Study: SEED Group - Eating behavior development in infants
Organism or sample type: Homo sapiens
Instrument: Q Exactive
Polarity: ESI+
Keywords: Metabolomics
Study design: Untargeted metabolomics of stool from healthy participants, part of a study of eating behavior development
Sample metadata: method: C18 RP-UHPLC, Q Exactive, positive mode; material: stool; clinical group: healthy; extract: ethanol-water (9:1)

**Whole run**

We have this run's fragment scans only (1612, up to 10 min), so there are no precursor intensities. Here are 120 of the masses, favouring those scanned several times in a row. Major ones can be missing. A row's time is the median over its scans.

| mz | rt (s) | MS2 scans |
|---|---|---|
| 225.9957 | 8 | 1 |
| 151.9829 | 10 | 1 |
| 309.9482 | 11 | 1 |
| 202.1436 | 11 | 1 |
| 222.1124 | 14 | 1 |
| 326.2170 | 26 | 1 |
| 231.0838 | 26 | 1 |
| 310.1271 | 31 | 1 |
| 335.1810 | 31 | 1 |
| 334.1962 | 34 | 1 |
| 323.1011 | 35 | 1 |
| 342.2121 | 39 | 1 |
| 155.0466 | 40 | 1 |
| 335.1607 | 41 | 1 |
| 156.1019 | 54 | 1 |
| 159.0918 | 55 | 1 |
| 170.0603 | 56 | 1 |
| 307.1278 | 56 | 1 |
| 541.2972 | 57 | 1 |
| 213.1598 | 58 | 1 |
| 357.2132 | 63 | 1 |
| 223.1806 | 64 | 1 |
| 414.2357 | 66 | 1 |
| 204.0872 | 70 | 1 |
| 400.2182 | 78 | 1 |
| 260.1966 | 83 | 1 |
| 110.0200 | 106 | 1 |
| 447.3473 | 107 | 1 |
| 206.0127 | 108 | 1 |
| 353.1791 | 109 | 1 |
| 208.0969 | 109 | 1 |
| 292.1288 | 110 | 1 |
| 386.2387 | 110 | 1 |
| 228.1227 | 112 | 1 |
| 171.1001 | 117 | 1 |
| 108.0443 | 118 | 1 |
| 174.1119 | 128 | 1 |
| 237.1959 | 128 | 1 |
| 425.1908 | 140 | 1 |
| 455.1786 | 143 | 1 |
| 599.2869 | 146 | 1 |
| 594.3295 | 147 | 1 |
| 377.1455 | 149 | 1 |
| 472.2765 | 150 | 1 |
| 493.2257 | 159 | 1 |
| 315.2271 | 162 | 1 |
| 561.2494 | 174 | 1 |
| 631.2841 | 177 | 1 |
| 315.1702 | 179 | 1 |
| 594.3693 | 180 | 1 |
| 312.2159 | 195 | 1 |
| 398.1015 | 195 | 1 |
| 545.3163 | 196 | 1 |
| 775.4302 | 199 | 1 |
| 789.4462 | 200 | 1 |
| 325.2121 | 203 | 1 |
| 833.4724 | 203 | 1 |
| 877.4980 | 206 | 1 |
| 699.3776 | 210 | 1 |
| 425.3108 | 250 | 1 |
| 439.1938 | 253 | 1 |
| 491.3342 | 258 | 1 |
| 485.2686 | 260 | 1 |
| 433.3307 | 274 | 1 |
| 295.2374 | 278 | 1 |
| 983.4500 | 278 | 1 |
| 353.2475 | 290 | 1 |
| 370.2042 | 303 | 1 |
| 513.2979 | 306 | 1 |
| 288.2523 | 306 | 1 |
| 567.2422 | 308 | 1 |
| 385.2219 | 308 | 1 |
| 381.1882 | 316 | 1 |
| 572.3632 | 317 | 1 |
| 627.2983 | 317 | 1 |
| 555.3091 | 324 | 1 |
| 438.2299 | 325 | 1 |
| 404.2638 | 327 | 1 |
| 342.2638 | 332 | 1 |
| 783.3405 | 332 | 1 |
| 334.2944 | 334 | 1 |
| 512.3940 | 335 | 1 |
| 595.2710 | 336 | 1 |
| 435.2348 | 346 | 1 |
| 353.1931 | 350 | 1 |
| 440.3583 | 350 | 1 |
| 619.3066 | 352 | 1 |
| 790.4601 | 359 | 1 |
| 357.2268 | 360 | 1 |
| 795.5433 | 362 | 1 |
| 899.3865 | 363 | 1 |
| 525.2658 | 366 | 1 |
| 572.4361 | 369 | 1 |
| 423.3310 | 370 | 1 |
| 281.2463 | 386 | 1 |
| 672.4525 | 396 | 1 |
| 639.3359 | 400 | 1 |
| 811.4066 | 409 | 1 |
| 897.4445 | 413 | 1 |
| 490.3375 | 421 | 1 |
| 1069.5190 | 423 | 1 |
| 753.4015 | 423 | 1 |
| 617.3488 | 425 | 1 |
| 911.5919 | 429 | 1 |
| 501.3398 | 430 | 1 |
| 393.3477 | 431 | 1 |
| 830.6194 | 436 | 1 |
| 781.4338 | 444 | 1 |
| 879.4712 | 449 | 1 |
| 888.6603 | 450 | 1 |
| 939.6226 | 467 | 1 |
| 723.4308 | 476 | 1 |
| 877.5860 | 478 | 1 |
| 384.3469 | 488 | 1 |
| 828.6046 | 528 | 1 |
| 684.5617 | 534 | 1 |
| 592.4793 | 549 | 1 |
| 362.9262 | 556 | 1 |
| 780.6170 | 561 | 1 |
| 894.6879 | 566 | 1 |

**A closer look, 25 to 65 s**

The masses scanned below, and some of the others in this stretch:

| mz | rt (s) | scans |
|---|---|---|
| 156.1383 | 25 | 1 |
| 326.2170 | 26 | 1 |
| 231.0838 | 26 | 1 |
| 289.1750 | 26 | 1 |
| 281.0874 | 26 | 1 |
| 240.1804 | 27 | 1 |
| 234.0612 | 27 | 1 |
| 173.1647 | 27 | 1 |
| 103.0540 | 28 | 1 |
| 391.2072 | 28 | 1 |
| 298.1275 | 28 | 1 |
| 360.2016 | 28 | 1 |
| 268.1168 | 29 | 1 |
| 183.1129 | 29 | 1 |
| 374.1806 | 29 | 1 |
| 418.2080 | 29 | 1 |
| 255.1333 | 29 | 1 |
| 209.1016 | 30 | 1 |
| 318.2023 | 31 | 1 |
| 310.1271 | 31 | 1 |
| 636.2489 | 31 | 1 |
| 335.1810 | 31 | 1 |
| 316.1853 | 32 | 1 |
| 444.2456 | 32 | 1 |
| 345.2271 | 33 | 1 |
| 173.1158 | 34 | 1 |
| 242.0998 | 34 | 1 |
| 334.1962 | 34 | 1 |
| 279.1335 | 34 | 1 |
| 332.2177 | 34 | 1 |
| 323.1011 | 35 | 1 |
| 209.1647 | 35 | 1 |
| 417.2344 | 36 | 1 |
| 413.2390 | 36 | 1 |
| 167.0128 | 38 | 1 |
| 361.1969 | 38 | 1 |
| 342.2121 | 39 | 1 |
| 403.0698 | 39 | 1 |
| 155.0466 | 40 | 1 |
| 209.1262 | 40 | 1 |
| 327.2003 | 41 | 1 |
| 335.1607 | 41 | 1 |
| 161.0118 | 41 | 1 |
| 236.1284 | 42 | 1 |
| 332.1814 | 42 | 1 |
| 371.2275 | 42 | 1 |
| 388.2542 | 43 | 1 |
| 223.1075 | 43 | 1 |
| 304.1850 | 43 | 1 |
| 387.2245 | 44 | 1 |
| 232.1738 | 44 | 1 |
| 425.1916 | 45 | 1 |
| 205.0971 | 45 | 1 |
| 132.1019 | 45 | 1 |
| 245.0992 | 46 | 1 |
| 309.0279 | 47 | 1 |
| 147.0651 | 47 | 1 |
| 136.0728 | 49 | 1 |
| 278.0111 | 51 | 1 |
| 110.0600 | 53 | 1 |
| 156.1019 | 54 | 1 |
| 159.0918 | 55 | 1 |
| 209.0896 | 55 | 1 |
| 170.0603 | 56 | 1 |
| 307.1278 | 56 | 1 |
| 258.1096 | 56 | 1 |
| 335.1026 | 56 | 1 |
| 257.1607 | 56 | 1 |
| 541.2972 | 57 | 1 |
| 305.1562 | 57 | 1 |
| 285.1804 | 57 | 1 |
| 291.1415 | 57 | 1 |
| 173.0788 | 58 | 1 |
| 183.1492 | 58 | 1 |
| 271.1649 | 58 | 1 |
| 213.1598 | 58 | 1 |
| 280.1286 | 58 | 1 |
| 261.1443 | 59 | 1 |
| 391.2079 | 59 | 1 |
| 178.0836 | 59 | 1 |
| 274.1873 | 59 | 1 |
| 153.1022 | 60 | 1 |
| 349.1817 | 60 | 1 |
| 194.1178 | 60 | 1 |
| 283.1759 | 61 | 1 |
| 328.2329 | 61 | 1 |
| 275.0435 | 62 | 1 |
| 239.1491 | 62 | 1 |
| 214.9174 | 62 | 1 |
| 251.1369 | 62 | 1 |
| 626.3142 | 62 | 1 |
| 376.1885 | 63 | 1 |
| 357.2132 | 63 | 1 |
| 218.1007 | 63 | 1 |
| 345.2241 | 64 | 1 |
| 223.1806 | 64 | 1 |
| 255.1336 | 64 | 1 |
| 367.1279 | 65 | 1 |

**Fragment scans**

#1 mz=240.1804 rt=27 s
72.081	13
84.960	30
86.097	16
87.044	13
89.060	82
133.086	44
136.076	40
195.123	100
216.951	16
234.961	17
Fragments: 195.123 C8H19O5+, 89.060 C4H9O2+, 87.044 C4H7O2+. C10H26NO5+; most likely C10H22O5 as [M+NH4]+. No structure assigned.
Chance of each structure for C10H22O5 [M+NH4]+:
3,6,9,12-Tetraoxatetradecan-1-ol, CCOCCOCCOCCOCCO: 0.31
none of these: 0.69

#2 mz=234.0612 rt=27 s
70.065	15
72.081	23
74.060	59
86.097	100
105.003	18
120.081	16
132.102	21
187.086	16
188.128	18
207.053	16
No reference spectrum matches. Ranked ion formulas (unconfirmed): C8H12NO7+, score 0.53; C9H16NO2S2+, score 0.19. If right, neutral C8H11NO7, [M+H]+. If C8H12NO7+: fragment formulas: 74.060 C3H8NO+, 72.081 C4H10N+, 70.065 C4H8N+.

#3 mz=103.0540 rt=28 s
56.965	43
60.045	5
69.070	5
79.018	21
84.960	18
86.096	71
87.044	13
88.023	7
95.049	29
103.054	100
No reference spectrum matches. Formula: undetermined.

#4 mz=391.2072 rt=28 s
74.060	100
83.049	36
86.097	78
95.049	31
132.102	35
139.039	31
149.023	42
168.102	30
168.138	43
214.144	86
C17H31N2O8+; most likely C17H30N2O8 as [M+H]+. No structure assigned. Class: Carboxylic acids and derivatives. This scan alone may not settle the call.
Chance of each structure for C17H30N2O8 [M+H]+:
CC(C)CC(NCC(=O)C(O)C(O)C(O)CO)C(=O)N1CCCC1C(=O)O (in silico): 0.13
none of these: 0.87

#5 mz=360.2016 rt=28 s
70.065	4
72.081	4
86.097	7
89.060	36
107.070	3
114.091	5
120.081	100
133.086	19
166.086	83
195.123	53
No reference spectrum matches. Ranked ion formulas (unconfirmed): C17H30NO7+, score 0.82. Small ions: 120.081 C8H10N+, 114.091 C6H12NO+, 89.060 C4H9O2+, 86.097 C5H12N+. Possible markers: 120.081 (phenylalanine immonium), 89.060 (polyethylene glycol unit).

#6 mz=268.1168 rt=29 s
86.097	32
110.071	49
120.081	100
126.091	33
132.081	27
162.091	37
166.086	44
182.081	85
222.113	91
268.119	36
Fragment formulas: 222.113 C12H16NO3+, 182.081 C9H12NO3+, 166.086 C9H12NO2+, 120.081 C8H10N+. Tentative composition C13H18NO5+.

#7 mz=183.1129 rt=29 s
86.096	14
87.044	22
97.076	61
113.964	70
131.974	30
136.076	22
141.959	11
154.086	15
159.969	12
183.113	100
Fragments: 154.086 C8H12NO2+, 136.076 C8H10NO+, 97.076 C5H9N2+, 87.044 C4H7O2+. Ion formula C9H15N2O2+; adduct and structure open.
Chance of each structure for C9H14N2O2 [M]+:
4-(2,3-dimethylimidazol-3-ium-1-yl)butanoate, Cc1n(CCCC(=O)[O-])cc[n+]1C: 0.18
none of these: 0.82

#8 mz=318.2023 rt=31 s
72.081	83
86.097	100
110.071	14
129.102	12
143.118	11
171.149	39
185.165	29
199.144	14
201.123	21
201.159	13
Peaks explained: 171.149 C9H19N2O+, 86.097 C5H12N+, 72.081 C4H10N+. C14H28N3O5+; most likely C14H27N3O5 as [M+H]+. No structure assigned.

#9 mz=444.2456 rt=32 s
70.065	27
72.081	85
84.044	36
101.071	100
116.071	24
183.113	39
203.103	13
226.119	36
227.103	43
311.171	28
C19H34N5O7+; most likely C19H33N5O7 as [M+H]+. No structure assigned. Class: Carboxylic acids and derivatives.
Chance of each structure for C19H33N5O7 [M+H]+:
CC(C)C(N)C(=O)NC(C(=O)NC(CCC(N)=O)C(=O)N1CCCC1C(=O)O)C(C)O (in silico): 0.12
none of these: 0.88

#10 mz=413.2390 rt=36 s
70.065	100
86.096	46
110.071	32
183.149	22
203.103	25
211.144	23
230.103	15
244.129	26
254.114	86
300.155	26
Fragments: 300.155 C13H22N3O5+, 254.114 C11H16N3O4+, 244.129 C10H18N3O4+, 110.071 C5H8N3+, 86.096 C5H12N+, 70.065 C4H8N+. C19H33N4O6+; most likely C19H32N4O6 as [M+H]+. No structure assigned. Class: Polypeptides.
Chance of each structure for C19H32N4O6 [M+H]+:
CCC(C)C(N)C(=O)N1CCCC1C(=O)N1CCCC1C(=O)NC(CO)C(=O)O (in silico): 0.05
CCC(C)C(N)C(=O)N1CCCC1C(=O)NC(CO)C(=O)N1CCCC1C(=O)O (in silico): 0.04
CC(C)CC(N)C(=O)N1CCCC1C(=O)N1CCCC1C(=O)NC(CO)C(=O)O (in silico): 0.03
none of these: 0.88

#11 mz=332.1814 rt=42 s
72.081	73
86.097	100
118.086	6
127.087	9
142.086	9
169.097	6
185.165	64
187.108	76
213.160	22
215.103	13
Peaks explained: 187.108 C8H15N2O3+, 185.165 C10H21N2O+, 86.097 C5H12N+, 72.081 C4H10N+. C14H26N3O6+; most likely C14H25N3O6 as [M+H]+. No structure assigned.

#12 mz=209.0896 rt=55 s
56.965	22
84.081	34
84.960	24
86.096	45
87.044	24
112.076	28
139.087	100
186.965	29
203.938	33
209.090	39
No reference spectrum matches. Formula: undetermined. Small ions: 139.087 C7H11N2O+, 112.076 C6H10NO+, 87.044 C4H7O2+, 86.096 C5H12N+, 84.081 C5H10N+. Possible markers: 86.096 (leucine or isoleucine immonium), 84.081 (lysine or pipecolate immonium).

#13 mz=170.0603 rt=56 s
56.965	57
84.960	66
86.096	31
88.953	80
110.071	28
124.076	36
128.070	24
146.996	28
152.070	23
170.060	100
Tentative composition C11H8NO+. This scan alone may not settle the call. Some main peaks are unassigned, so the spectrum may be mixed.

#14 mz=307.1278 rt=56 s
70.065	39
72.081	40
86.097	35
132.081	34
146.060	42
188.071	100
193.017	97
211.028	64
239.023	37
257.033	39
Peaks explained: 188.071 C11H10NO2+, 146.060 C9H8NO+, 72.081 C4H10N+. Tentative composition C15H19N2O5+.

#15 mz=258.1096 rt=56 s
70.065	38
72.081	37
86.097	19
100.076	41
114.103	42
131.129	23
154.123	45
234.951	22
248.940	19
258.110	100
Peaks explained: 154.123 C9H16NO+, 100.076 C5H10NO+, 72.081 C4H10N+, 70.065 C4H8N+. Tentative composition C13H17NNaO3+.
Chance of each structure for C13H17NO3 [M+Na]+:
romifenone, O=C(CCN1CCOCC1)c1ccccc1O: 0.25
1-(4-hydroxyphenyl)-3-morpholin-4-ylpropan-1-one, O=C(CCN1CCOCC1)c1ccc(O)cc1: 0.04
none of these: 0.71

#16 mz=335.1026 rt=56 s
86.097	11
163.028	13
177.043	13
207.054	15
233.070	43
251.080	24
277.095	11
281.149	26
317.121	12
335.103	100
Reads as metal adduct ion.

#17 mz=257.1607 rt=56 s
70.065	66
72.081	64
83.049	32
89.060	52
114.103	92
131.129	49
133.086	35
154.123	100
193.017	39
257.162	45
Assigned product ions: 154.123 C9H16NO+, 114.103 C5H12N3+. Tentative composition C11H21N4O3+.

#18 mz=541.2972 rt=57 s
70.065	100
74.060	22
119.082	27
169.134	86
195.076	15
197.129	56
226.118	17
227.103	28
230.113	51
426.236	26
Peaks explained: 197.129 C10H17N2O2+, 169.134 C9H17N2O+, 70.065 C4H8N+. C24H41N6O8+; most likely C24H40N6O8 as [M+H]+. No structure assigned.
Chance of each structure for C24H40N6O8 [M+H]+:
CC(C)C(NC(=O)C1CCCN1)C(=O)NC(C(=O)NC(CCC(N)=O)C(=O)N1CCCC1C(=O)O)C(C)O (in silico): 0.15
none of these: 0.85

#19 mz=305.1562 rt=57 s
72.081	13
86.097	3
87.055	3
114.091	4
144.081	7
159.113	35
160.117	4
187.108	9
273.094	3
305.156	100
Ion formula C12H26NaO7+; adduct and structure open. Another ion of the same compound would help confirm this.

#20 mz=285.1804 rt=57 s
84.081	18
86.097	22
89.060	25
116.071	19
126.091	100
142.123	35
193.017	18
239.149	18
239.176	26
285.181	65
C14H25N2O4+; most likely C14H24N2O4 as [M+H]+. No structure assigned. This scan alone may not settle the call.

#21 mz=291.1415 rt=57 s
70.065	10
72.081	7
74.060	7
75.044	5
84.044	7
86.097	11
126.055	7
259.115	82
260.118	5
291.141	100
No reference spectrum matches. Formula: undetermined. Losses from the precursor: CH4O to 259.115. Small ions: 126.055 C6H8NO2+, 86.097 C5H12N+, 84.044 C4H6NO+, 74.060 C3H8NO+, 70.065 C4H8N+.

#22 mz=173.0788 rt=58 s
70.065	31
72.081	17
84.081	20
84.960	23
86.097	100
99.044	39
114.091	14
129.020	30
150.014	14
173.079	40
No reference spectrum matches. Formula: undetermined. Small ions: 99.044 C5H7O2+, 70.065 C4H8N+. Possible markers: 70.065 (proline immonium).

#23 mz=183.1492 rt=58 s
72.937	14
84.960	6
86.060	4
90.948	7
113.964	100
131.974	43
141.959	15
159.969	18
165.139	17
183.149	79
Reads as inorganic or metal-containing ion.

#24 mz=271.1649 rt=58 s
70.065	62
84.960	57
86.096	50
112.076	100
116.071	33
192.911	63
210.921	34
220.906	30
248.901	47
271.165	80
Fragments: 112.076 C6H10NO+, 86.096 C5H12N+, 70.065 C4H8N+. C13H23N2O4+; most likely C13H22N2O4 as [M+H]+. No structure assigned.

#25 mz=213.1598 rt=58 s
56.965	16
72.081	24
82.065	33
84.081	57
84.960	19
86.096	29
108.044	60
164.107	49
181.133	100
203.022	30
Assigned ions: 181.133 C10H17N2O+, 164.107 C10H14NO+, 108.044 C6H6NO+, 86.096 C5H12N+, 84.081 C5H10N+, 82.065 C5H8N+. Ion formula C11H21N2O2+; adduct and structure open.

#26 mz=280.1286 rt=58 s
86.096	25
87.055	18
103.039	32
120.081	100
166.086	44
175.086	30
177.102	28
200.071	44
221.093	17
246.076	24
Peaks explained: 200.071 C12H10NO2+, 166.086 C9H12NO2+, 120.081 C8H10N+. [M+H]+ of C13H17N3O4. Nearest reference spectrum asparaginyl-phenylalanine, NC(=O)CC(N)C(=O)NC(Cc1ccccc1)C(=O)O; the fit is partial, so an isomer is as likely.

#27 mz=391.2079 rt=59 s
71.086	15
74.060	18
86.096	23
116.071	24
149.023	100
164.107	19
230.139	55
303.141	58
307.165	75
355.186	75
C17H31N2O8+; most likely C17H30N2O8 as [M+H]+. No structure assigned. This scan alone may not settle the call.
Chance of each structure for C17H30N2O8 [M+H]+:
CC(C)CC(NCC(=O)C(O)C(O)C(O)CO)C(=O)N1CCCC1C(=O)O (in silico): 0.12
none of these: 0.88

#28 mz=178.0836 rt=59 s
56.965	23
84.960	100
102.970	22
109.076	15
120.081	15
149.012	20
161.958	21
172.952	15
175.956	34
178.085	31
Ion formula C8H13NNaO2+; adduct and structure open. Another ion of the same compound would help confirm this. Some main peaks are unassigned, so the spectrum may be mixed.

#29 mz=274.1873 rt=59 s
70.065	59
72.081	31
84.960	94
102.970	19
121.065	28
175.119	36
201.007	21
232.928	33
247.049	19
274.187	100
Fragment formulas: 175.119 C6H15N4O2+, 121.065 C8H9O+, 72.081 C4H10N+, 70.065 C4H8N+. C11H24N5O3+; most likely C11H23N5O3 as [M+H]+. No structure assigned.

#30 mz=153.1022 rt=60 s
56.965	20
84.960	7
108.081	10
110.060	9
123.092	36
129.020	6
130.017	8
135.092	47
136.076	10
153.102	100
Assigned product ions: 135.092 C8H11N2+, 123.092 C7H11N2+. C8H13N2O+; most likely C8H12N2O as [M+H]+. No structure assigned.

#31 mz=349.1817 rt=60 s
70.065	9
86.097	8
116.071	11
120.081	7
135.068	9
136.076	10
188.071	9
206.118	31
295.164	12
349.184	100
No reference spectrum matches. Formula: undetermined. Small ions: 136.076 C8H10NO+, 120.081 C8H10N+, 116.071 C5H10NO2+, 86.097 C5H12N+, 70.065 C4H8N+. Possible markers: 136.076 (tyrosine immonium), 120.081 (phenylalanine immonium), 86.097 (leucine or isoleucine immonium).

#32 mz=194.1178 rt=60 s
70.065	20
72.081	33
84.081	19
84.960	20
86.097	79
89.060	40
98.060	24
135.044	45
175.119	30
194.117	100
Fragment formulas: 135.044 C8H7O2+, 98.060 C5H8NO+, 86.097 C5H12N+, 72.081 C4H10N+. C11H16NO2+; most likely C11H15NO2 as [M+H]+. No structure assigned.
Chance of each structure for C11H15NO2 [M+H]+:
3,4-Methylenedioxy-N-methylamphetamine (MDMA), CNC(C)Cc1ccc2c(c1)OCO2: 0.14
none of these: 0.86

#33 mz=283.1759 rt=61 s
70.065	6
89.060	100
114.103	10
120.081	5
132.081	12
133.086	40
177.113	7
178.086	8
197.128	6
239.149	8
Assigned product ions: 239.149 C10H23O6+, 177.113 C8H17O4+, 89.060 C4H9O2+. Likely Hexaethylene glycol, OCCOCCOCCOCCOCCOCCO (C12H26O7, [M+H]+). Class: Organooxygen compounds.
Chance of each structure for C12H26O7 [M+H]+:
Hexaethylene glycol, OCCOCCOCCOCCOCCOCCO: 0.85
none of these: 0.15

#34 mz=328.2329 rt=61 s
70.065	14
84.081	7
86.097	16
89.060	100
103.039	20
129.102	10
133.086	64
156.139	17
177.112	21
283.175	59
Fragments: 283.175 C12H27O7+, 177.112 C8H17O4+, 89.060 C4H9O2+. C14H34NO7+; most likely C14H30O7 as [M+NH4]+. No structure assigned.
Chance of each structure for C14H30O7 [M+NH4]+:
CCOCCOCCOCCOCCOCCOCCO: 0.38
CCC(O)COCCOCCOCCOCCOCCO: 0.04
none of these: 0.58

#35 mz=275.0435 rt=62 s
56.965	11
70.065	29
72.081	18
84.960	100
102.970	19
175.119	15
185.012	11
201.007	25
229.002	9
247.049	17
Reads as calcium adduct ion (CaC9H15O7+).

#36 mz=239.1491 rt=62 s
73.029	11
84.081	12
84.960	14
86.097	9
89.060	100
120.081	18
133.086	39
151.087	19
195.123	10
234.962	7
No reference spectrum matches. Formula: undetermined. Small ions: 151.087 C8H11N2O+, 120.081 C8H10N+, 89.060 C4H9O2+, 86.097 C5H12N+, 84.081 C5H10N+. Possible markers: 120.081 (phenylalanine immonium), 89.060 (polyethylene glycol unit).

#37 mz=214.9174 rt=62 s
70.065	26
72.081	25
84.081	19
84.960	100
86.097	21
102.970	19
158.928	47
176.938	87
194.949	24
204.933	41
Reads as inorganic or metal-containing ion.

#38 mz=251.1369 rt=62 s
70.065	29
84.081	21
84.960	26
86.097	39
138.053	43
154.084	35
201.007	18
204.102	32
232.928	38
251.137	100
Tentative composition C11H20N2NaO3+. This scan alone may not settle the call.

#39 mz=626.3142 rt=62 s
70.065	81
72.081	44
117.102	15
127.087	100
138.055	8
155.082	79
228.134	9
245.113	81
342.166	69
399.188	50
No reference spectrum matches. Formula: undetermined. Small ions: 155.082 C7H11N2O2+, 127.087 C6H11N2O+, 117.102 C5H13N2O+, 72.081 C4H10N+, 70.065 C4H8N+. Possible markers: 70.065 (proline immonium).

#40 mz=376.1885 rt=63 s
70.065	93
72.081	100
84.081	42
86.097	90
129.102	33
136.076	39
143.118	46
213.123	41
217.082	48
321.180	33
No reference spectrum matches. Ranked ion formulas (unconfirmed): C16H30N3O5S+, score 0.08. Small ions: 143.118 C7H15N2O+, 86.097 C5H12N+, 84.081 C5H10N+, 72.081 C4H10N+, 70.065 C4H8N+. Possible markers: 86.097 (leucine or isoleucine immonium), 84.081 (lysine or pipecolate immonium), 70.065 (proline immonium).

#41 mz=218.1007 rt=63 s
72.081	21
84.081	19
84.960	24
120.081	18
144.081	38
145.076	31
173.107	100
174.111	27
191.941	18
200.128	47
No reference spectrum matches. Formula: undetermined. Small ions: 144.081 C10H10N+, 120.081 C8H10N+, 84.081 C5H10N+, 72.081 C4H10N+. Possible markers: 120.081 (phenylalanine immonium), 84.081 (lysine or pipecolate immonium).

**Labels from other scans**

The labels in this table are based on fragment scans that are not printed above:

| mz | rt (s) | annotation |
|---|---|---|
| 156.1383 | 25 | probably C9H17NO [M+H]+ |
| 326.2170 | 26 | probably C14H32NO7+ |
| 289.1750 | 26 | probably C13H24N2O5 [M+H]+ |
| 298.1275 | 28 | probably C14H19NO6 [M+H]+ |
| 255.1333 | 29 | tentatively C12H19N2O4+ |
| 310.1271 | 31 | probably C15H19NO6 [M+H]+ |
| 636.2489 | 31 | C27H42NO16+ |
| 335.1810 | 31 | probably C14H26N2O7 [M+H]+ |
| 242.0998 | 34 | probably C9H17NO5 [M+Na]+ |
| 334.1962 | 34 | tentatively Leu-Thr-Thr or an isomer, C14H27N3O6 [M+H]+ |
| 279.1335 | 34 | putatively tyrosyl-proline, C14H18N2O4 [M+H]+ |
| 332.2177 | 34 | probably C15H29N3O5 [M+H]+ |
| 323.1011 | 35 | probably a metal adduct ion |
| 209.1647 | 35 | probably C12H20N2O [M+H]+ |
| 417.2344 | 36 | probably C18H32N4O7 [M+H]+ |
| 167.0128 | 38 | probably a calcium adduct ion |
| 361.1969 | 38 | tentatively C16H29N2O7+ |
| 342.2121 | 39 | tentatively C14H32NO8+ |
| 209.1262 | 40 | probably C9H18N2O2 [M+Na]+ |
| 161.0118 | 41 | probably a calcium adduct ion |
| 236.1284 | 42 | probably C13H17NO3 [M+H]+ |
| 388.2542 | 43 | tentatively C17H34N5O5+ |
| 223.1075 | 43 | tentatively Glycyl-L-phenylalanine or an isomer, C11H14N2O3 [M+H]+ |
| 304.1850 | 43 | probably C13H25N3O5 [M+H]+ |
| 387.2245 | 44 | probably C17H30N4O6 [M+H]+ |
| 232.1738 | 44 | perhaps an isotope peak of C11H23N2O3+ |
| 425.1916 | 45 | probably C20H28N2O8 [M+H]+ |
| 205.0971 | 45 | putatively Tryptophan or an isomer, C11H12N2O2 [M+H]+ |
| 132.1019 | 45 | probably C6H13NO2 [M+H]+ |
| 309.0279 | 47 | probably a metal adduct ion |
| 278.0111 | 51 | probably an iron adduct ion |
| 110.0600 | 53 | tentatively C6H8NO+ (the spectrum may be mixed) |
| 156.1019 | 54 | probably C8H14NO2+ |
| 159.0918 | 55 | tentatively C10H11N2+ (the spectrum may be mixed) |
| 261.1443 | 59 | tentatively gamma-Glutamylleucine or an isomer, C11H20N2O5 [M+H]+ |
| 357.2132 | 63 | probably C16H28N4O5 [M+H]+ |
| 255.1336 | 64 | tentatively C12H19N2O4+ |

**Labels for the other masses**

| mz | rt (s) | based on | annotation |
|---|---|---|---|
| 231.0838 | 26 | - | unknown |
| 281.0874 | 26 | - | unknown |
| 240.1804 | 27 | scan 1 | probably C10H22O5 [M+NH4]+ |
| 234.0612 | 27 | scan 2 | unknown |
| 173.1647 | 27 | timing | probably [M+NH4]+ of the molecule that gives 156.1383 (C9H17NO) |
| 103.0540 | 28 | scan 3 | unknown |
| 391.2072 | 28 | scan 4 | probably C17H30N2O8 [M+H]+ |
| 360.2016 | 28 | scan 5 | unknown |
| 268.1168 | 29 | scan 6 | tentatively C13H18NO5+ |
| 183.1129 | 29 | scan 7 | C9H15N2O2+ |
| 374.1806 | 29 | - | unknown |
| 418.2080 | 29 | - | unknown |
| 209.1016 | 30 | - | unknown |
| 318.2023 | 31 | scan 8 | probably C14H27N3O5 [M+H]+ |
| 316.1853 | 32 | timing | probably [M+H-H2O]+ of the molecule that gives 334.1962 (tentatively Leu-Thr-Thr or an isomer) |
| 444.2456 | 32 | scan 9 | probably C19H33N5O7 [M+H]+ |
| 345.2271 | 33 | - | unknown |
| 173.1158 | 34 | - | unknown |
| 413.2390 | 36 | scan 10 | probably C19H32N4O6 [M+H]+ |
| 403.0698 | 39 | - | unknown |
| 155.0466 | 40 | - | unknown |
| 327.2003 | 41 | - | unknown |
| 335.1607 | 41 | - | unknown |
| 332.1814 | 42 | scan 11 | probably C14H25N3O6 [M+H]+ |
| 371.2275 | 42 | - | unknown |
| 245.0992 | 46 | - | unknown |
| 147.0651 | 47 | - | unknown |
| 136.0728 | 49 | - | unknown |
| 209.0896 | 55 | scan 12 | unknown |
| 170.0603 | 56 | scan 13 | tentatively C11H8NO+ (the spectrum may be mixed) |
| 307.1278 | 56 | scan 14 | tentatively C15H19N2O5+ |
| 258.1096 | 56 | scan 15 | tentatively C13H17NNaO3+ |
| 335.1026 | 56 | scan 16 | probably a metal adduct ion |
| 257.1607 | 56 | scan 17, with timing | probably [M+H-NH3]+ of the molecule that gives 274.1873 (C11H23N5O3) |
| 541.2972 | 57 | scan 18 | probably C24H40N6O8 [M+H]+ |
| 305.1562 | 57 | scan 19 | probably C12H26NaO7+ |
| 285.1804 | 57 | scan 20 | probably C14H24N2O4 [M+H]+ |
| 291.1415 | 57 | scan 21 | unknown |
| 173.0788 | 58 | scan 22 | unknown |
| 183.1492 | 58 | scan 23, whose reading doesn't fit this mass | unknown |
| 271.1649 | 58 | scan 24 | probably C13H22N2O4 [M+H]+ |
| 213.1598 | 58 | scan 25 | C11H21N2O2+ |
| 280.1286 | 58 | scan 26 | tentatively asparaginyl-phenylalanine or an isomer, C13H17N3O4 [M+H]+ |
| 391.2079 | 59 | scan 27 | probably C17H30N2O8 [M+H]+ |
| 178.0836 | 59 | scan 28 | probably C8H13NNaO2+ (the spectrum may be mixed) |
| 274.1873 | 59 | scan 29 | probably C11H23N5O3 [M+H]+ |
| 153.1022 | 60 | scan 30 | probably C8H12N2O [M+H]+ |
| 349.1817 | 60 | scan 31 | unknown |
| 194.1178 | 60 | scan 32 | probably C11H15NO2 [M+H]+ |
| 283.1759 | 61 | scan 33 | likely Hexaethylene glycol, C12H26O7 [M+H]+, usually a lab contaminant |
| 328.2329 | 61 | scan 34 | probably C14H30O7 [M+NH4]+ |
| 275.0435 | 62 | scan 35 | probably a calcium adduct ion |
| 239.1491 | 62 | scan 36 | unknown |
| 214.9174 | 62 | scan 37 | probably an inorganic or metal-containing ion |
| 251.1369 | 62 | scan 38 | tentatively C11H20N2NaO3+ |
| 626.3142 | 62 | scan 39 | unknown |
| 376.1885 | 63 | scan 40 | unknown |
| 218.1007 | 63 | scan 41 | unknown |
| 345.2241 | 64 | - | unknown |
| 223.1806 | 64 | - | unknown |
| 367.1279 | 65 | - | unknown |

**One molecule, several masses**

- At 25 s, 2 masses probably come from one molecule, C9H17NO: 156.1383 [M+H]+ and 173.1647 [M+NH4]+.
- At 34 s, 2 masses probably come from one molecule, tentatively Leu-Thr-Thr or an isomer (C14H27N3O6): 334.1962 [M+H]+ and 316.1853 [M+H-H2O]+.
- At 59 s, 2 masses probably come from one molecule, C11H23N5O3: 274.1873 [M+H]+ and 257.1607 [M+H-NH3]+.